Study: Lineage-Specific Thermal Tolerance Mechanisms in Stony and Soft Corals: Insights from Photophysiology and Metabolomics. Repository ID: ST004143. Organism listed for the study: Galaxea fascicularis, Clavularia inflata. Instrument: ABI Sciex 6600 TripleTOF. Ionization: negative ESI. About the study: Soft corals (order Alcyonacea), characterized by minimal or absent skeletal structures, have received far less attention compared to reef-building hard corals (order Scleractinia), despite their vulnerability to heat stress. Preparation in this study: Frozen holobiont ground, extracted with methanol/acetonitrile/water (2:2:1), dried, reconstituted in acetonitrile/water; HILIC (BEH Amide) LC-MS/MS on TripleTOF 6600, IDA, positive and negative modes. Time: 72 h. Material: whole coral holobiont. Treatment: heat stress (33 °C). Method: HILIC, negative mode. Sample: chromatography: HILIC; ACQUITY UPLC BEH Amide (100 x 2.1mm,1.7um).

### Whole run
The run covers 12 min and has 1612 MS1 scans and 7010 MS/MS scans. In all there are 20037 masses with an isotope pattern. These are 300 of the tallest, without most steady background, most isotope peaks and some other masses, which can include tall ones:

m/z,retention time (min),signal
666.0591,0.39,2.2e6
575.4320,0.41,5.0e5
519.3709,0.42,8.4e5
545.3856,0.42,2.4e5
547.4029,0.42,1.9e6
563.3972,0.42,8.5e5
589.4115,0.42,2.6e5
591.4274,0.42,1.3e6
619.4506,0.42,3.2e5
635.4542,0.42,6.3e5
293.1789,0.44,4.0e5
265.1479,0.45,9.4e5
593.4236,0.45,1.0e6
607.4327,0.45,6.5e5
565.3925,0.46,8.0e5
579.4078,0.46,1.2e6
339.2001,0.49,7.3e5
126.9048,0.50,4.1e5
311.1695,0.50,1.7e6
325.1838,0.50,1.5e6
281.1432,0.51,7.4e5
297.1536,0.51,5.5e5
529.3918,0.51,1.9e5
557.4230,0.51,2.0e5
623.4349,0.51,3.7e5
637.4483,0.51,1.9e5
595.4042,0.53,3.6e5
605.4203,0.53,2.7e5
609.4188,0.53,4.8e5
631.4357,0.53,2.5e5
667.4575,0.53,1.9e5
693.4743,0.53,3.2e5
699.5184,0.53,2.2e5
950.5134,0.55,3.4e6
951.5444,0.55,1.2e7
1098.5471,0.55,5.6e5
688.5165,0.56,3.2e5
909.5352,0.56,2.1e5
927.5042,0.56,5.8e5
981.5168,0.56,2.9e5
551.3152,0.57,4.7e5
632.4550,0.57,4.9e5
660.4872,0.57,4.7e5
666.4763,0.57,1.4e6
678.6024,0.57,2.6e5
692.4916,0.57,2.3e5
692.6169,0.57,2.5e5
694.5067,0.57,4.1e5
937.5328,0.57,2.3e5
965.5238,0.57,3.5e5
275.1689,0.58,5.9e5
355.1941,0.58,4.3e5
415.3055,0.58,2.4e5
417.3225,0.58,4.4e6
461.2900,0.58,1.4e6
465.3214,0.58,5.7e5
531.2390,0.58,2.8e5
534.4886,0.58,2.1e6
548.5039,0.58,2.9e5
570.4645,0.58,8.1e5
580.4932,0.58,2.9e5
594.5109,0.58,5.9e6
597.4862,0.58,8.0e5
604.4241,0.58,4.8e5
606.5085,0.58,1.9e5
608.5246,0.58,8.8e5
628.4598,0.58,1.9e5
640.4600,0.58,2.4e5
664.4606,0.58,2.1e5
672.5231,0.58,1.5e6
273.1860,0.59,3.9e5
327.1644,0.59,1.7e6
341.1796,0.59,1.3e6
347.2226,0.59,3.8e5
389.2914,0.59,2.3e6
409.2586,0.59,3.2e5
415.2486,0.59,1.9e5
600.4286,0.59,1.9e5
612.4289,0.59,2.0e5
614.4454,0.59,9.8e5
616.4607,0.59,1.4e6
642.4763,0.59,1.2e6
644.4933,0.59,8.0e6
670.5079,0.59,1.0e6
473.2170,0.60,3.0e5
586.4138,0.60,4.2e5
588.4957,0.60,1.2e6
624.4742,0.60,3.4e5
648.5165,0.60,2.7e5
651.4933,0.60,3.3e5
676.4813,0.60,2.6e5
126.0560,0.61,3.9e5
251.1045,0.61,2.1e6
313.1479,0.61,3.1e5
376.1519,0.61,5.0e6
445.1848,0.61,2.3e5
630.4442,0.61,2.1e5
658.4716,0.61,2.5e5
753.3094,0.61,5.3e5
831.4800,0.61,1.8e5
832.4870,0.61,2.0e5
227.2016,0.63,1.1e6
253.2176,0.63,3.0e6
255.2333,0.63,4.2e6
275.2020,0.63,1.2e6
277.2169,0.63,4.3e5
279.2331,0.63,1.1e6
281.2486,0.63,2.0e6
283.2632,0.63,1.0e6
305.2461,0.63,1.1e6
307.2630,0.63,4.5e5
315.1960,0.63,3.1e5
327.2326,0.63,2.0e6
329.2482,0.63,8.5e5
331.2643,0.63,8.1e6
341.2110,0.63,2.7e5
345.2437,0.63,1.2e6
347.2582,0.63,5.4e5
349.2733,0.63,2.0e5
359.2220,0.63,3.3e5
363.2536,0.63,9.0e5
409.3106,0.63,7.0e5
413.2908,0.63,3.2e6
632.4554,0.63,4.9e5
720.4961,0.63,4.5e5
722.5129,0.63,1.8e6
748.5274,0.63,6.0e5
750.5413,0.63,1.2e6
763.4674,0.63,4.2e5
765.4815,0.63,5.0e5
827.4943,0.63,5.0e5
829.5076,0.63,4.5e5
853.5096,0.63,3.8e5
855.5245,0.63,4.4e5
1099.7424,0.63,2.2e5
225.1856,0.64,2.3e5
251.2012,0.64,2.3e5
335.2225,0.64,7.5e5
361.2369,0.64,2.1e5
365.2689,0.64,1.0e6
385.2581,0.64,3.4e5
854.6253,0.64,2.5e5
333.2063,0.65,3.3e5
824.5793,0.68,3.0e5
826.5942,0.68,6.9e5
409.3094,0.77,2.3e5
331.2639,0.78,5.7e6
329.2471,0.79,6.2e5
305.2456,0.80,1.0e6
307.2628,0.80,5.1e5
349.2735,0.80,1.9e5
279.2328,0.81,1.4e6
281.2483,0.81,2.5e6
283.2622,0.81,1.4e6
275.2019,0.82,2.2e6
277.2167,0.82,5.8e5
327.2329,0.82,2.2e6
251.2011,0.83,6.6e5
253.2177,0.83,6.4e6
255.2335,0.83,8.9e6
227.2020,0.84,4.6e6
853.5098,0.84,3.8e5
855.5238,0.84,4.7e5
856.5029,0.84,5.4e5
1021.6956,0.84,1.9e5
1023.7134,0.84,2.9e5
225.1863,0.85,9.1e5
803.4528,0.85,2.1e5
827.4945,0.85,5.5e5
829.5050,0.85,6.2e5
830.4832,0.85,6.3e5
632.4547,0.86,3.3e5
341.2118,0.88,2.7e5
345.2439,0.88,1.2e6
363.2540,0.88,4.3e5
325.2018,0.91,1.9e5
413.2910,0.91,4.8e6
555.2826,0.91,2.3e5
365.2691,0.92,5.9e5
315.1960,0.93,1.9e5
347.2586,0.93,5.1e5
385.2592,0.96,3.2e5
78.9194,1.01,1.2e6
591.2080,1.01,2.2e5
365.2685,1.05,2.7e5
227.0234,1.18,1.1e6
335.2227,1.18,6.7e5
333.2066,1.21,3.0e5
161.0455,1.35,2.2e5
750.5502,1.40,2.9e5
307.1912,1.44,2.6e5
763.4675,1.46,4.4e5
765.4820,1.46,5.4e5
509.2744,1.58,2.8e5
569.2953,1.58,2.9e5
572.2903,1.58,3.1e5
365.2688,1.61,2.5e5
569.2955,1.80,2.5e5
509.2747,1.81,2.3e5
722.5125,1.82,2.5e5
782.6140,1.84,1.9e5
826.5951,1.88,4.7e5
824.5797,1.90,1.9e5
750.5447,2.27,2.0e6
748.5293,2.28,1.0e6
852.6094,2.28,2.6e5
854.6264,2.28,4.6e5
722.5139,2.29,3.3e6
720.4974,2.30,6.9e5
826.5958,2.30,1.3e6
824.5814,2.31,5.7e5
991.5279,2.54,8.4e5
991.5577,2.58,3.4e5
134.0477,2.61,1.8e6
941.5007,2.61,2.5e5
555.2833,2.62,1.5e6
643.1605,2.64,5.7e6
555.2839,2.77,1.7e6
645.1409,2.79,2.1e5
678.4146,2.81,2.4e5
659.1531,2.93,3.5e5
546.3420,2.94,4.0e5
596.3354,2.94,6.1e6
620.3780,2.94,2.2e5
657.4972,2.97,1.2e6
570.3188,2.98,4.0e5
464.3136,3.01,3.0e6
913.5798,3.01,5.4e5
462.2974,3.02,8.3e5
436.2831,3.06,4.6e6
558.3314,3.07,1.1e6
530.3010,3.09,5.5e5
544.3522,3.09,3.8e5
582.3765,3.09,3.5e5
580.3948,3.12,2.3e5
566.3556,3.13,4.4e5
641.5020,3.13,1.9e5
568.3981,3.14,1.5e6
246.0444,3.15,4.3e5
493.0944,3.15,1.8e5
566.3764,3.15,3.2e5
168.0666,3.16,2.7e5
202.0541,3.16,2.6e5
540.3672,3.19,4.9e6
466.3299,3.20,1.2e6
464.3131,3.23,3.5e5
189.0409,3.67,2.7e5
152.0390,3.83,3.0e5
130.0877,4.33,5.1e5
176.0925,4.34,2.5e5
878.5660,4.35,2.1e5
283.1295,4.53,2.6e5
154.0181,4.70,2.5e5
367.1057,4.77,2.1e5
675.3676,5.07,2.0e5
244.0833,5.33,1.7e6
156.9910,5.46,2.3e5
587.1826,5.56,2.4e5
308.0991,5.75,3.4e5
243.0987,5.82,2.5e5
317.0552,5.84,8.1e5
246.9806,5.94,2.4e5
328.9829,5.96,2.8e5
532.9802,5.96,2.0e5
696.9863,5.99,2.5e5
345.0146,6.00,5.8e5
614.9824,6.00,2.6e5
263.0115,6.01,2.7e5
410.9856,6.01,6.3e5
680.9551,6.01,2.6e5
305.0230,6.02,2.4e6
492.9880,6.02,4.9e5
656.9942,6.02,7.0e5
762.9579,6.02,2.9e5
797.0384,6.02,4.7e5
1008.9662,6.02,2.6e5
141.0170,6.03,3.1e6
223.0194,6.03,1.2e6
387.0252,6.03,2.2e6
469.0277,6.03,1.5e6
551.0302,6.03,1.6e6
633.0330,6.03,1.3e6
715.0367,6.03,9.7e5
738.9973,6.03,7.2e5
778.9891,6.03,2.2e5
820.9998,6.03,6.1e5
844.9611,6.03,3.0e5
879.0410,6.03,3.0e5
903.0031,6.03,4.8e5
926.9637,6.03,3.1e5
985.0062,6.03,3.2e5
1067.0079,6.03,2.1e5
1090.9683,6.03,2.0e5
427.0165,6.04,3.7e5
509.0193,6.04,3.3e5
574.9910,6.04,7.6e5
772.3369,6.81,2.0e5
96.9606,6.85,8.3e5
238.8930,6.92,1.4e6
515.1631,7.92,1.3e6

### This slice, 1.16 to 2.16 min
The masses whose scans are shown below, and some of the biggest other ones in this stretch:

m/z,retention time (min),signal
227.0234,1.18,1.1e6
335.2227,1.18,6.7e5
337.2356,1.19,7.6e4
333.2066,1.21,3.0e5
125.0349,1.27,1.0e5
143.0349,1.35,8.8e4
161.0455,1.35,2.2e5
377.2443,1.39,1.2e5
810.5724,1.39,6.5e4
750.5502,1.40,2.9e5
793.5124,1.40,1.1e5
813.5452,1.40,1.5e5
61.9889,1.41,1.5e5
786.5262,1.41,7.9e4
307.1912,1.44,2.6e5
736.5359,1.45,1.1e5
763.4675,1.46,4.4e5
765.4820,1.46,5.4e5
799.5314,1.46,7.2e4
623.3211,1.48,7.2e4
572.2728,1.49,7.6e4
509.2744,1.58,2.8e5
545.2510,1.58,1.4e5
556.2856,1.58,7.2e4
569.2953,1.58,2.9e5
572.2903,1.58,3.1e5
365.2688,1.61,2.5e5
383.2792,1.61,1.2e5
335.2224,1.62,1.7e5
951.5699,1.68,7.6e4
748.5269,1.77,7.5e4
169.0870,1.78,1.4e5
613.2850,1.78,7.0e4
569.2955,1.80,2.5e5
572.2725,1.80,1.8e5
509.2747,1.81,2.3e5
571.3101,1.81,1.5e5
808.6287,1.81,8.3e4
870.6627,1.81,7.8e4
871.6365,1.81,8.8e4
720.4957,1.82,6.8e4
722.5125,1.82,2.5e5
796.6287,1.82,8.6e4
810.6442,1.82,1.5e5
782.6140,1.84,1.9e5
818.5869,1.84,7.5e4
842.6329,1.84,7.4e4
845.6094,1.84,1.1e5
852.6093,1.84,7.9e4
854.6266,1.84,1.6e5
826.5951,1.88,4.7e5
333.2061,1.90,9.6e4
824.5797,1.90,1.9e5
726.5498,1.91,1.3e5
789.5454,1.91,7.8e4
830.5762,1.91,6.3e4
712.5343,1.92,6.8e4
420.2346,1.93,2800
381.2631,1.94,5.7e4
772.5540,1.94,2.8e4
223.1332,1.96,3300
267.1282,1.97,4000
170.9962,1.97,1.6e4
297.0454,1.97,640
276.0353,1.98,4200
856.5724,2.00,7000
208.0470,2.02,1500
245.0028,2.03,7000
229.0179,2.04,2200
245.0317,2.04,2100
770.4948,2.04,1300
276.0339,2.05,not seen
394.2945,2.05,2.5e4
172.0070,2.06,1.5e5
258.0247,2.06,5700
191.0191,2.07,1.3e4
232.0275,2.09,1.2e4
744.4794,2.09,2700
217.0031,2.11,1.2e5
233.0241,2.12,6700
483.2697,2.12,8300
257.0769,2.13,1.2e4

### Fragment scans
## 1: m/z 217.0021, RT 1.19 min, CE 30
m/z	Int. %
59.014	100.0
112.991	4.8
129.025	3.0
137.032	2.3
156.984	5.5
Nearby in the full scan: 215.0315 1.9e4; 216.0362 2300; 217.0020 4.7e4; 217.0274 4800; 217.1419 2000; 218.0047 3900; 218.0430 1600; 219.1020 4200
Low-mass fragments fit 59.014 C2H3O2-. Candidate ion formulas, none certain: C5H5N4O4S- 0.18. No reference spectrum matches.

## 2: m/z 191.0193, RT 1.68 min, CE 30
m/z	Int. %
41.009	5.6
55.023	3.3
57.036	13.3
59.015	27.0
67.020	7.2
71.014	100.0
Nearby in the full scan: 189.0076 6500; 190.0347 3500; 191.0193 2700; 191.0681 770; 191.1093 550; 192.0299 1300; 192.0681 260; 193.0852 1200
Composition C6H7O7-; not identified further. Estimated probability 0.98.
Assigned peaks:
- 71.014 C3H3O2- (C3H4O5 lost)

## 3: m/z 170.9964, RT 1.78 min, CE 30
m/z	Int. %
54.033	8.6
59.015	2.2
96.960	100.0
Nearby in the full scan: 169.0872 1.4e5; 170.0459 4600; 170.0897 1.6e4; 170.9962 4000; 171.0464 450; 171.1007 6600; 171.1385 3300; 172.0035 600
Composition C3H7O6S-; not identified further. Estimated probability 0.96.
Assigned peaks:
- 96.960 HO4S- (C3H6O2 lost)

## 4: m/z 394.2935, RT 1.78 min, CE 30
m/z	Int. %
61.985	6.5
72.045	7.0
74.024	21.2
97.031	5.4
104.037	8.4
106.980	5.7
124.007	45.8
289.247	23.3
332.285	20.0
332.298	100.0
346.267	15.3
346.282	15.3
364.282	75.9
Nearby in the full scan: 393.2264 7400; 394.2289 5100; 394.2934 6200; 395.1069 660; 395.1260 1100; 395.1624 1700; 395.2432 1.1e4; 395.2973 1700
Best ion formula, uncertain: C23H40NO4-. This scan alone may not settle the call.

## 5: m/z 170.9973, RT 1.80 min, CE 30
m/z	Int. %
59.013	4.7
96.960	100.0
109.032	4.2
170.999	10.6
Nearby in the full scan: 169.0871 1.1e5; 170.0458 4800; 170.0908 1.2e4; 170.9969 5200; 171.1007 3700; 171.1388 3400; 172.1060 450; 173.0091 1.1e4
Best ion formula, uncertain: C3H7O6S-. Estimated probability 0.82. The spectrum may be mixed.
Assigned peaks:
- 170.999 C3H7O6S- precursor
- 96.960 HO4S- (C3H6O2 lost)
- 59.013 C2H3O2- (CH4O4S lost)

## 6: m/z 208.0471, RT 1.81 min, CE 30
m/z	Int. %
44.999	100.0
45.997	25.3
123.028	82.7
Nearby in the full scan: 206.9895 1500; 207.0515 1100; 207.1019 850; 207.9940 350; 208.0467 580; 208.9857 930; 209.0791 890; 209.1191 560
Best ion formula, uncertain: C7H6N5O3-. Much of the strong signal is not assigned to this ion. The spectrum may be mixed.

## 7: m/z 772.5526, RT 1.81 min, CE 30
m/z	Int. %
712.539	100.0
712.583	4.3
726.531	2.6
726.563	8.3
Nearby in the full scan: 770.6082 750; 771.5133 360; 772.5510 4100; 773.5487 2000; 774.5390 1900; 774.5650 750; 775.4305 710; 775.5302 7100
Best ion formula, uncertain: C42H78NO11-. Estimated probability 0.82.
Assigned peaks:
- 712.539 C40H74NO9- (C2H4O2 lost)

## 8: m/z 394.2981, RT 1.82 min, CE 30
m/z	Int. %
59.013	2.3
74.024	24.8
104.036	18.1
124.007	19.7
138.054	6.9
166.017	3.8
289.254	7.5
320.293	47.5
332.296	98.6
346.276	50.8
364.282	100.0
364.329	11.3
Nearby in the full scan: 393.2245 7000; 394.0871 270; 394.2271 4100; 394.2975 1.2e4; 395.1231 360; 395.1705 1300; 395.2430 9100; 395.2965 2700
C23H40NO4-; most likely C23H41NO4 as [M-H]-. No structure assigned. This scan alone may not settle the call. Estimated probability 0.72.
Assigned peaks:
- 346.276 C22H36NO2- (CH4O2 lost)
- 332.296 C22H38NO- (CH2O3 lost)
- 289.254 C20H33O- (C3H7NO3 lost)
- 104.036 C3H6NO3-
- 74.024 C2H4NO2-

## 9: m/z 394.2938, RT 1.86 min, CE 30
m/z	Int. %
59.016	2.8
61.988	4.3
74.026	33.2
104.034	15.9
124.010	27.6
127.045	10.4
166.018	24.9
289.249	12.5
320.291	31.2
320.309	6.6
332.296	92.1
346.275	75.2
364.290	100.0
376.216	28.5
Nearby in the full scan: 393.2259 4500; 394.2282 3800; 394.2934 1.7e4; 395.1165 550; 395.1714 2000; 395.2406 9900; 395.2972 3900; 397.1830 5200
Best ion formula, uncertain: C23H40NO4-. This scan alone may not settle the call.

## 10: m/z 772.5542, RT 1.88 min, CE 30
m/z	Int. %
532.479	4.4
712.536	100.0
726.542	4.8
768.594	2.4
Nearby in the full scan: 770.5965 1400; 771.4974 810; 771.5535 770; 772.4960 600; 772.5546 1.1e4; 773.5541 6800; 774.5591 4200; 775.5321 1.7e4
Best ion formula, uncertain: C42H78NO11-. Estimated probability 0.82.
Assigned peaks:
- 712.536 C40H74NO9- (C2H4O2 lost)

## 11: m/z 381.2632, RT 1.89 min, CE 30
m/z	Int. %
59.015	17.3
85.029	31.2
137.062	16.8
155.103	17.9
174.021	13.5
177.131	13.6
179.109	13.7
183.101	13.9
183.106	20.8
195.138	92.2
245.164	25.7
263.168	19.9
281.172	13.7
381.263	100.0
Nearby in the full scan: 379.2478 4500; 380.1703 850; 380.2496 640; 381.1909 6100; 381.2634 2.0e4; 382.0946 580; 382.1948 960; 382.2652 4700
Composition C22H37O5-; not identified further.

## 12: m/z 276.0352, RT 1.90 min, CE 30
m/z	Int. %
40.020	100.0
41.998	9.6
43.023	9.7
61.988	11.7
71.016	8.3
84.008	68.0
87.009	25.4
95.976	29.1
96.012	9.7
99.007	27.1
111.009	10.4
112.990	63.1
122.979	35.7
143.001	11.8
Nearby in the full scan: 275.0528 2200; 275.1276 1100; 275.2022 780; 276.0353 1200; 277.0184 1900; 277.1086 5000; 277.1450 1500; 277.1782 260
Low-mass fragments fit 111.009 C5H3O3-, 87.009 C3H3O3-, 40.020 C2H2N-. Formula: undetermined. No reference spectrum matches.

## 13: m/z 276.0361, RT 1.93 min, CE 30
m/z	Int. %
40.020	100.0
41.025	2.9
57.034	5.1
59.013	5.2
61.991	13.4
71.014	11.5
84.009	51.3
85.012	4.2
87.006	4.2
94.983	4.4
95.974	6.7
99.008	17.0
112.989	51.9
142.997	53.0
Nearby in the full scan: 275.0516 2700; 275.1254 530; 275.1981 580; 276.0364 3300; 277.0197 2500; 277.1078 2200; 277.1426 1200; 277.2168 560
Low-mass fragments fit 99.008 C4H3O3-, 84.009 C3H2NO2-, 71.014 C3H3O2-, 59.013 C2H3O2-, 57.034 C3H5O-, 40.020 C2H2N-. Formula: undetermined. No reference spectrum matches.

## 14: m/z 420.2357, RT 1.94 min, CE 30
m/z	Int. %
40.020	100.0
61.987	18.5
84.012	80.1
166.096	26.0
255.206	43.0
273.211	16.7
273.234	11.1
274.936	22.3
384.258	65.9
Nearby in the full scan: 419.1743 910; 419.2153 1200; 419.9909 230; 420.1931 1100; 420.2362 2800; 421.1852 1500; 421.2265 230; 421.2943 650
Neutral losses: HCl to 384.258. Low-mass fragments fit 40.020 C2H2N-. Formula: undetermined. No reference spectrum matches.

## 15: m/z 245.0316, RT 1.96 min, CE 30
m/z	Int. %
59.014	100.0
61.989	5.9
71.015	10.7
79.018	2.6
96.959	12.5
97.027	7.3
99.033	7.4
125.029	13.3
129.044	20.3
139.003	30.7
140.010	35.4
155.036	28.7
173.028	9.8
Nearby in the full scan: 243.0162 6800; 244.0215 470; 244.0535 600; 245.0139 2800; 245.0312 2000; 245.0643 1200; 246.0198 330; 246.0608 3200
Low-mass fragments fit 155.036 C7H7O4-, 71.015 C3H3O2-, 59.014 C2H3O2-. Formula: undetermined. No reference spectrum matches. The spectrum may be mixed.

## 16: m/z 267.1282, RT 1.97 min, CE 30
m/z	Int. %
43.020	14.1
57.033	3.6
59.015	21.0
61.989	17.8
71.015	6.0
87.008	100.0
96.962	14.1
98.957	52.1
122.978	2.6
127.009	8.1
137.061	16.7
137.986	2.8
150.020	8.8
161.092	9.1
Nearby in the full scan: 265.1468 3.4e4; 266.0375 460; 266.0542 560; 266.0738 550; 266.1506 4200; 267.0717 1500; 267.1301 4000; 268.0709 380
Low-mass fragments fit 161.092 C6H13N2O3-, 43.020 C2H3O-. Formula: undetermined. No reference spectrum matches.

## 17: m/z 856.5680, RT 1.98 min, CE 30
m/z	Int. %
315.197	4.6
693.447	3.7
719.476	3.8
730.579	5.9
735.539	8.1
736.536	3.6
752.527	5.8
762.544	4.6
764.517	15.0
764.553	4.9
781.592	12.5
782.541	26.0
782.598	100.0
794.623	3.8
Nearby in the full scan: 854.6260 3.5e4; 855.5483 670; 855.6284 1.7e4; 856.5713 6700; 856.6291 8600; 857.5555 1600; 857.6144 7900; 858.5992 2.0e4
Best ion formula, uncertain: C46H83NO11P-. The spectrum may be mixed.

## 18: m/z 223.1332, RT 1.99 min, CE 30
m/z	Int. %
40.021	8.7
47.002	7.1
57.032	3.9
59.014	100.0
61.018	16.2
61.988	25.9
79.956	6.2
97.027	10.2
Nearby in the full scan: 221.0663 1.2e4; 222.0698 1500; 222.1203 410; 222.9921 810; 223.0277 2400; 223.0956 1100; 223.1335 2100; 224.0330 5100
Best ion formula, uncertain: C13H19O3-. Estimated probability 0.80. The spectrum may be mixed.
Assigned peaks:
- 59.014 C2H3O2- (C11H16O lost)

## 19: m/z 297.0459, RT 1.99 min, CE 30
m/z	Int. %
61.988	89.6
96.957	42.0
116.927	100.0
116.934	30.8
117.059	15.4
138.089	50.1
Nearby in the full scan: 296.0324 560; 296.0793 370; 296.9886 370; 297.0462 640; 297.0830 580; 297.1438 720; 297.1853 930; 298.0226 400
Best ion formula, uncertain: C12H14N2O3PS-. Much of the strong signal is not assigned to this ion. The spectrum may be mixed.

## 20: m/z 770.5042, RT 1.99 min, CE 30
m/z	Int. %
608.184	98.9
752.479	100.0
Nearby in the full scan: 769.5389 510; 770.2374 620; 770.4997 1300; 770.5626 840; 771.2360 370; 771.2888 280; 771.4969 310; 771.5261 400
Tentatively the lipid PE O-38:6 (C43H76NO7P, [M+Na-2H]-). Another ion of the same compound would help confirm this. Estimated probability 0.65. The spectrum may be mixed.

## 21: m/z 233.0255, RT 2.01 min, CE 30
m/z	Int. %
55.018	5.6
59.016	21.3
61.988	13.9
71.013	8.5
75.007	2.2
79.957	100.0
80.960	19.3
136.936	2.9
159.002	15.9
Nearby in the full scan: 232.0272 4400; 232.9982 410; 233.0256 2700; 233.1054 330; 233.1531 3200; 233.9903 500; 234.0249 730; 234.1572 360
Reads as inorganic or metal-containing ion. Estimated probability 0.80. The spectrum may be mixed.

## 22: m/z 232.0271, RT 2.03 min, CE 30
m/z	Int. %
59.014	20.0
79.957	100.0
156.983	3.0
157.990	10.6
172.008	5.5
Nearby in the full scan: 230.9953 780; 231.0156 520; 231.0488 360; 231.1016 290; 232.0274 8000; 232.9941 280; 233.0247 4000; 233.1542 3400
Candidate ion formulas, none certain: C8H10NO5S- 0.65. Top candidate: [M-H]- of C8H11NO5S. Assuming C8H10NO5S-: assigned product ions: 172.008 C6H6NO3S-, 59.014 C2H3O2-. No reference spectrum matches.

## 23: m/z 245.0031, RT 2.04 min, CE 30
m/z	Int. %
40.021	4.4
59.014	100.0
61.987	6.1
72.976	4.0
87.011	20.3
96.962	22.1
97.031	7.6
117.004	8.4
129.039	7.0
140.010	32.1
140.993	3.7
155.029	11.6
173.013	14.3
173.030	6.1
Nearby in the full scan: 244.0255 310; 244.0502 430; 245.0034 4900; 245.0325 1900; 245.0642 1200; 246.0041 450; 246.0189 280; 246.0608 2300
Candidate ion formulas, none certain: C7H5N2O8- 0.29. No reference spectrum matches.

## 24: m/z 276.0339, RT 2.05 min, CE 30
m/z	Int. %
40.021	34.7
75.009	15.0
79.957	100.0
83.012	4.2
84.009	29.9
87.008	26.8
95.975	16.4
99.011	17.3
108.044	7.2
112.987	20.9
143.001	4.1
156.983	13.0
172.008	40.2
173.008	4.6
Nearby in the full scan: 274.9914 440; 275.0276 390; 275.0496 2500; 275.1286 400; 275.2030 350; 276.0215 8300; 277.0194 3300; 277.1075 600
Low-mass fragments fit 87.008 C3H3O3-, 84.009 C3H2NO2-, 75.009 C2H3O3-. Formula: undetermined. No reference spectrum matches.

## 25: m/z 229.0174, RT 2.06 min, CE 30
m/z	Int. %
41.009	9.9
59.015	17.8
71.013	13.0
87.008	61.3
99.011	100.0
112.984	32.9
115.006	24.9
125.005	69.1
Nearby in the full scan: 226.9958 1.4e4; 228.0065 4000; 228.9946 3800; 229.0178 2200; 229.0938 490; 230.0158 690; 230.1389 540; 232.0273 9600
Best ion formula, uncertain: C9H9O5S-. The spectrum may be mixed.

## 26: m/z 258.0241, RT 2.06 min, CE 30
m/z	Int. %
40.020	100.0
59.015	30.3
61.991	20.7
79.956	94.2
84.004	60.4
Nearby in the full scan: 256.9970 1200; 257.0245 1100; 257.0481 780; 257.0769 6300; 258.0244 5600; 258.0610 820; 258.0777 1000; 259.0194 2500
Low-mass fragments fit 40.020 C2H2N-. Candidate ion formulas, none certain: C13H8NO3S- 0.30. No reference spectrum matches.

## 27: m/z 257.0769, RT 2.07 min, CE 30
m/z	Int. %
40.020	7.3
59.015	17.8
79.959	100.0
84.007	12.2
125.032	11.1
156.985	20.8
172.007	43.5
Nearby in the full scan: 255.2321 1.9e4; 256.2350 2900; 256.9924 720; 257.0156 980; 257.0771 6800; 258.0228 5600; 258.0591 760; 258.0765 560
Low-mass fragments fit 59.015 C2H3O2-, 40.020 C2H2N-. Formula: undetermined. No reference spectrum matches.

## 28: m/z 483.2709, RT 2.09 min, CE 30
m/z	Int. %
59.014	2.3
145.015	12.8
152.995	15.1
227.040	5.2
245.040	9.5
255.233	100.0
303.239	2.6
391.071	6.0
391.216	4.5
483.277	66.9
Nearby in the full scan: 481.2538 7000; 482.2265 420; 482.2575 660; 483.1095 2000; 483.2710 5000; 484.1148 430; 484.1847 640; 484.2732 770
Tentatively the lipid LPG 16:0 (C22H45O9P, [M-H]-). Estimated probability 0.52.
Assigned peaks:
- 483.277 C22H44O9P- precursor
- 255.233 C16H31O2-
- 152.995 C3H6O5P-
- 145.015 C5H5O5-

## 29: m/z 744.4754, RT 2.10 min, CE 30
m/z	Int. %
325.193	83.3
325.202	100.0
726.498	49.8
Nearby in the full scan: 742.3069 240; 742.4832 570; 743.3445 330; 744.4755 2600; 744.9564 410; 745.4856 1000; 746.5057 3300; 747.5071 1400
C39H71NO10P-; most likely C39H72NO10P as [M-H]-. No structure assigned. This scan alone may not settle the call. Estimated probability 0.89.
Candidates for C39H72NO10P [M-H]-, with the chance of each:
- CCCCCCCCCCCCCCC=COCC(COP(=O)(O)OCCN)OC(=O)CC=CCC1C(O)CC(O)C1C=CC(O)CCCCC 0.33
- CCCCCCCCCCCCCCC=COC(COC(=O)CC=CCC1C(O)CC(O)C1C=CC(O)CCCCC)COP(=O)(O)OCCN 0.30
- none of these 0.37
Assigned peaks:
- 325.202 C18H29O5-
- 325.193 C18H30O3P-

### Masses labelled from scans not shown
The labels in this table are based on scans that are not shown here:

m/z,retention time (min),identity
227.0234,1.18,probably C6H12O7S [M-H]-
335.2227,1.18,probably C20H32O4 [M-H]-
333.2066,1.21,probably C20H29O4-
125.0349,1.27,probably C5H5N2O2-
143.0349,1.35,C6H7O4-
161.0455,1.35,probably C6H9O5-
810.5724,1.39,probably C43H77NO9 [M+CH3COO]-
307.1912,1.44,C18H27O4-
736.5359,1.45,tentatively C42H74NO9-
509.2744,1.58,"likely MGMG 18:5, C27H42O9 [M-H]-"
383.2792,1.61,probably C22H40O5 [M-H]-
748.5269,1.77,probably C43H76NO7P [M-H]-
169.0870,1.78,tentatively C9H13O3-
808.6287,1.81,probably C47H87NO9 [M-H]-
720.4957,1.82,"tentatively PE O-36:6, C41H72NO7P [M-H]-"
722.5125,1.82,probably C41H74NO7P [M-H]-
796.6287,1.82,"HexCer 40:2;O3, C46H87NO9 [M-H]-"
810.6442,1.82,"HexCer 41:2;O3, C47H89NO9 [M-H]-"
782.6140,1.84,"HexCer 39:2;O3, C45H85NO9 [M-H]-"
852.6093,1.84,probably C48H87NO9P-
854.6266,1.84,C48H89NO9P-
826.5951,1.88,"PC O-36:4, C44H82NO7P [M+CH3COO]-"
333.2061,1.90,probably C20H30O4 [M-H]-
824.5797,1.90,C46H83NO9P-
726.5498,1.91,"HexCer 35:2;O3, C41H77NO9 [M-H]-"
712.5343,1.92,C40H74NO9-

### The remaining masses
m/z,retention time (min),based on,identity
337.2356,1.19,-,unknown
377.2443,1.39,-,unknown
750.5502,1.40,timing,probably [M-H]- of the molecule that gives 810.5724 (C43H77NO9)
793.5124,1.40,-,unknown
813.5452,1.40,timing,probably [M+NO3]- of the molecule that gives 810.5724 (C43H77NO9)
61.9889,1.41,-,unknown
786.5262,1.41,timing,probably [M+Cl]- of the molecule that gives 810.5724 (C43H77NO9)
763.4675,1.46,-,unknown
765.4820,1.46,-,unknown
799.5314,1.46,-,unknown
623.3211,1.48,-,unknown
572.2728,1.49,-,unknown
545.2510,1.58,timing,probably [M+Cl]- of the molecule that gives 509.2744 (likely MGMG 18:5)
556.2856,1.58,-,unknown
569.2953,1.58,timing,probably [M+CH3COO]- of the molecule that gives 509.2744 (likely MGMG 18:5)
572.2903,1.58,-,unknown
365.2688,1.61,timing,probably [M-H-H2O]- of the molecule that gives 383.2792 (C22H40O5)
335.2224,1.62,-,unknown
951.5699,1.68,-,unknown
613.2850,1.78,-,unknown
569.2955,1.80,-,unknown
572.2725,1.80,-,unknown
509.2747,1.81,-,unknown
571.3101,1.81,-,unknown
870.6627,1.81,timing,probably [M+CH3COO]- of the molecule that gives 810.6442 (HexCer 41:2;O3)
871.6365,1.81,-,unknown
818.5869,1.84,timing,probably [M+Cl]- of the molecule that gives 782.6140 (HexCer 39:2;O3)
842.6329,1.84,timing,probably [M+CH3COO]- of the molecule that gives 782.6140 (HexCer 39:2;O3)
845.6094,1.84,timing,probably [M+NO3]- of the molecule that gives 782.6140 (HexCer 39:2;O3)
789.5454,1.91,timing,probably [M+NO3]- of the molecule that gives 726.5498 (HexCer 35:2;O3)
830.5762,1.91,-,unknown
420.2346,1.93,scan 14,unknown
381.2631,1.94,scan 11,probably C22H37O5-
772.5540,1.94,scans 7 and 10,tentatively C42H78NO11-
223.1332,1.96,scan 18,tentatively C13H19O3- (the spectrum may be mixed)
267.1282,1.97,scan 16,unknown
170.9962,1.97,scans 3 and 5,C3H7O6S-
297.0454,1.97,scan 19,tentatively C12H14N2O3PS- (the spectrum may be mixed)
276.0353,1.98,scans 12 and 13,unknown
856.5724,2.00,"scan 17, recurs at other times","tentatively C46H83NO11P- (the spectrum may be mixed) (perhaps background, or a peak's tail)"
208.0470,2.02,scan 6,tentatively C7H6N5O3- (the spectrum may be mixed)
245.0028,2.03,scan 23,unknown
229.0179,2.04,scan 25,tentatively C9H9O5S- (the spectrum may be mixed)
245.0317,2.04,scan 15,unknown
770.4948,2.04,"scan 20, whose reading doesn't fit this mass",unknown
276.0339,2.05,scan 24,unknown
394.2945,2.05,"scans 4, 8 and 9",probably C23H41NO4 [M-H]-
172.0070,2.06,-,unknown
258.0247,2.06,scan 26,unknown
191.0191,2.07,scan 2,C6H7O7-
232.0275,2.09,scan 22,unknown
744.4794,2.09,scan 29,probably C39H72NO10P [M-H]-
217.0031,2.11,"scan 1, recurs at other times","unknown (perhaps background, or a peak's tail)"
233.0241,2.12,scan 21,probably an inorganic or metal-containing ion
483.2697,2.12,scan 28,"tentatively LPG 16:0, C22H45O9P [M-H]-"
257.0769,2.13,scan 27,unknown

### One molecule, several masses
- At 1.39 min, 4 masses probably come from one molecule, C43H77NO9: 810.5724 [M+CH3COO]-, 750.5502 [M-H]-, 786.5262 [M+Cl]- and 813.5452 [M+NO3]-.
- At 1.58 min, 3 masses probably come from one molecule, likely MGMG 18:5 (C27H42O9): 509.2744 [M-H]-, 569.2953 [M+CH3COO]- and 545.2510 [M+Cl]-.
- At 1.61 min, 2 masses probably come from one molecule, C22H40O5: 383.2792 [M-H]- and 365.2688 [M-H-H2O]-.
- At 1.82 min, 2 masses probably come from one molecule, HexCer 41:2;O3 (C47H89NO9): 810.6442 [M-H]- and 870.6627 [M+CH3COO]-.
- At 1.84 min, 4 masses probably come from one molecule, HexCer 39:2;O3 (C45H85NO9): 782.6140 [M-H]-, 842.6329 [M+CH3COO]-, 818.5869 [M+Cl]- and 845.6094 [M+NO3]-.
- At 1.91 min, 2 masses probably come from one molecule, HexCer 35:2;O3 (C41H77NO9): 726.5498 [M-H]- and 789.5454 [M+NO3]-.